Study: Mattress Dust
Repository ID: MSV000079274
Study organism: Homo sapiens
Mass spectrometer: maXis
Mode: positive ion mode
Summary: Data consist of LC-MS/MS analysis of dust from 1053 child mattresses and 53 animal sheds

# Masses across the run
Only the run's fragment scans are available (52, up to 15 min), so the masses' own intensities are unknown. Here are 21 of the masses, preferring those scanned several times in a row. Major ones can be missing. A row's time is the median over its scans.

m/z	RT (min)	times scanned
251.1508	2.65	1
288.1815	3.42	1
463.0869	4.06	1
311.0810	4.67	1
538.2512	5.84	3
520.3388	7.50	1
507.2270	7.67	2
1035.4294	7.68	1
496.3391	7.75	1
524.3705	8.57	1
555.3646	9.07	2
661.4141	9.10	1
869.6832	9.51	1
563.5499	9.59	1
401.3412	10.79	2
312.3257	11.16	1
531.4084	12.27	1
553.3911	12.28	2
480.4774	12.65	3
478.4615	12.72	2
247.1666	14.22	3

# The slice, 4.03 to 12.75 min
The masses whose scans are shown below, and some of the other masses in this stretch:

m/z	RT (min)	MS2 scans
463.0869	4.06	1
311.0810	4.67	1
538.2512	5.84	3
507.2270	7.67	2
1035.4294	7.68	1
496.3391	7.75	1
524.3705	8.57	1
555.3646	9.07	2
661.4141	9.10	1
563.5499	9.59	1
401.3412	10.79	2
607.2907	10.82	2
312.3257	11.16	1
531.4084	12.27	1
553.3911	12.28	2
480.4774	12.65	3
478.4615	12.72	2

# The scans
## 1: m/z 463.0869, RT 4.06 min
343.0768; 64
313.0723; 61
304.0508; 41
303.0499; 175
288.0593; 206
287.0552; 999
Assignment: Ion formula C21H19O12+; adduct and structure open. A better scan would help confirm this.
Peak formulas, by exact mass: 313.0723 C17H13O6+ loss of C4H6O6 | 303.0499 C15H11O7+ loss of C6H8O5 | 287.0552 C15H11O6+ loss of C6H8O6
Possible structures (probability): O=C(O)C1OC(Oc2cc3c(O)cc(O)cc3[o+]c2-c2ccc(O)c(O)c2)C(O)C(O)C1O as [M]+ (9%) | O=C(O)C1OC(Oc2cc(O)c3cc(O)c(-c4ccc(O)c(O)c4)[o+]c3c2)C(O)C(O)C1O as [M]+ (5%) | Luteolin 7-glucuronide, O=C(O)C1OC(Oc2cc(O)c3c(=O)cc(-c4ccc(O)c(O)c4)oc3c2)C(O)C(O)C1O as [M+H]+ (3%) | none of these (83%)

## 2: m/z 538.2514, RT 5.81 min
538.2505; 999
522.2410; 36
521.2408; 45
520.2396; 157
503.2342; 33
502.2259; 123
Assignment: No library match. Candidate ion formulas, none certain: C23H40NO13+, score 0.53. If right, neutral C23H39NO13, [M+H]+. Assuming C23H40NO13+: assigned product ions: 520.2396 C23H38NO12+, 502.2259 C23H36NO11+. Precursor loses H2O to 520.2396, 2 H2O to 502.2259.

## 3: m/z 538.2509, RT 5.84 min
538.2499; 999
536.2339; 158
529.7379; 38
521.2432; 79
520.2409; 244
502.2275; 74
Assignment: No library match. Candidate ion formulas, none certain: C23H40NO13+, score 0.62. If right, neutral C23H39NO13, [M+H]+. Assuming C23H40NO13+: assigned product ions: 520.2409 C23H38NO12+, 502.2275 C23H36NO11+. Precursor loses H2O to 520.2409, 2 H2O to 502.2275.

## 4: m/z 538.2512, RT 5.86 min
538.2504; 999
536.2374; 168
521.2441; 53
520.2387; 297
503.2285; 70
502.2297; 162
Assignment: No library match. No confident formula. Precursor loses H2O to 520.2387, 2 H2O to 502.2297.

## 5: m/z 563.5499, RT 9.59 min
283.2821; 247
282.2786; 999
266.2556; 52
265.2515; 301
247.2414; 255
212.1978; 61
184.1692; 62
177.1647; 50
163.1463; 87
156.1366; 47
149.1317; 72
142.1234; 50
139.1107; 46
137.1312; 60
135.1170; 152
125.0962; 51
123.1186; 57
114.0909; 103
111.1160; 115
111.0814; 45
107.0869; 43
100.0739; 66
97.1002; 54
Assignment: Ion formula C36H71N2O2+; adduct and structure open. A better scan would help confirm this.
Peak formulas, by exact mass: 282.2786 C18H36NO+ | 265.2515 C18H33O+ | 247.2414 C18H31+ | 184.1692 C11H22NO+ | 177.1647 C13H21+ | 163.1463 C12H19+ | 156.1366 C9H18NO+ | 149.1317 C11H17+ | 142.1234 C8H16NO+ | 139.1107 C9H15O+ | 137.1312 C10H17+ | 135.1170 C10H15+ | 125.0962 C8H13O+ | 123.1186 C9H15+ | 114.0909 C6H12NO+ | 111.1160 C8H15+ | 111.0814 C7H11O+ | 107.0869 C8H11+ | 100.0739 C5H10NO+ | 97.1002 C7H13+

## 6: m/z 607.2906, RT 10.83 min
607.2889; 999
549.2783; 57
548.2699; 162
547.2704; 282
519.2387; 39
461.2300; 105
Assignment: Tentative composition C33H44NaO9+.
Peak formulas, by exact mass: 607.2889 C33H44NaO9+ (precursor) | 461.2300 C27H34NaO5+ loss of C6H10O4
Possible structures for C33H44O9 [M+Na]+ (probability): CC(=O)OC1CC2(C)C(CCC3C4(C)C=CC(=O)C(C)C4C(OC(C)=O)C(=O)C32C)C1=C1CCC(C(C)(C)O)OC1=O (22%) | none of these (78%)

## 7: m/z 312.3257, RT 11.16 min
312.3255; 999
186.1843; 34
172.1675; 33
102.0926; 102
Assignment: Likely formula C20H41NO ([M+H]+, ion C20H42NO+).
Peak formulas, by exact mass: 312.3255 C20H42NO+ (precursor) | 186.1843 C11H24NO+ loss of C9H18 | 172.1675 C10H22NO+ loss of C10H20 | 102.0926 C5H12NO+
Possible structures for C20H41NO [M+H]+ (probability): Icosanamide, CCCCCCCCCCCCCCCCCCCC(N)=O (6%) | N-decyldecanamide, CCCCCCCCCCNC(=O)CCCCCCCCC (4%) | N-pentadecylpentanamide, CCCCCCCCCCCCCCCNC(=O)CCCC (4%) | none of these (86%)

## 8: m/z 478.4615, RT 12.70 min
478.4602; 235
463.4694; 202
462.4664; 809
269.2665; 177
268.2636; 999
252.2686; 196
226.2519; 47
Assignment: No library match. Candidate ion formulas, none certain: C31H60NO2+, score 0.67. Assuming C31H60NO2+: fragment formulas: 268.2636 C17H34NO+, 252.2686 C17H34N+, 226.2519 C15H32N+.

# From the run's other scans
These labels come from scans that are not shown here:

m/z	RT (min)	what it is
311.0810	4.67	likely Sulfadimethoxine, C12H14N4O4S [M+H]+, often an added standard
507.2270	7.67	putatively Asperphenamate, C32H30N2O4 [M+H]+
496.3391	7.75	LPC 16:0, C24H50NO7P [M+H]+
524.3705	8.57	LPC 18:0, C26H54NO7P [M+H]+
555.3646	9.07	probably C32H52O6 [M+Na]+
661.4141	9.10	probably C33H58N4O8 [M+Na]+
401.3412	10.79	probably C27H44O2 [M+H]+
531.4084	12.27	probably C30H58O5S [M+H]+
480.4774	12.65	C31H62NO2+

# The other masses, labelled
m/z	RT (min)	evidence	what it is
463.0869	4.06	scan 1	probably C21H19O12+
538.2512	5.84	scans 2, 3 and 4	unlabelled
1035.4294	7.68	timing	probably [2M+Na]+ of the molecule that gives 507.2270 (putatively Asperphenamate)
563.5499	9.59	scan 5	probably C36H71N2O2+
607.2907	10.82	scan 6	tentatively C33H44NaO9+
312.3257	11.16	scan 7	probably C20H41NO [M+H]+
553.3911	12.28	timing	probably [M+Na]+ of the molecule that gives 531.4084 (C30H58O5S)
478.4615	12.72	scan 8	unlabelled

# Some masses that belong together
- At 7.67 min, 2 masses probably come from one molecule, putatively Asperphenamate (C32H30N2O4): 507.2270 [M+H]+ and 1035.4294 [2M+Na]+.
- At 12.27 min, 2 masses probably come from one molecule, C30H58O5S: 531.4084 [M+H]+ and 553.3911 [M+Na]+.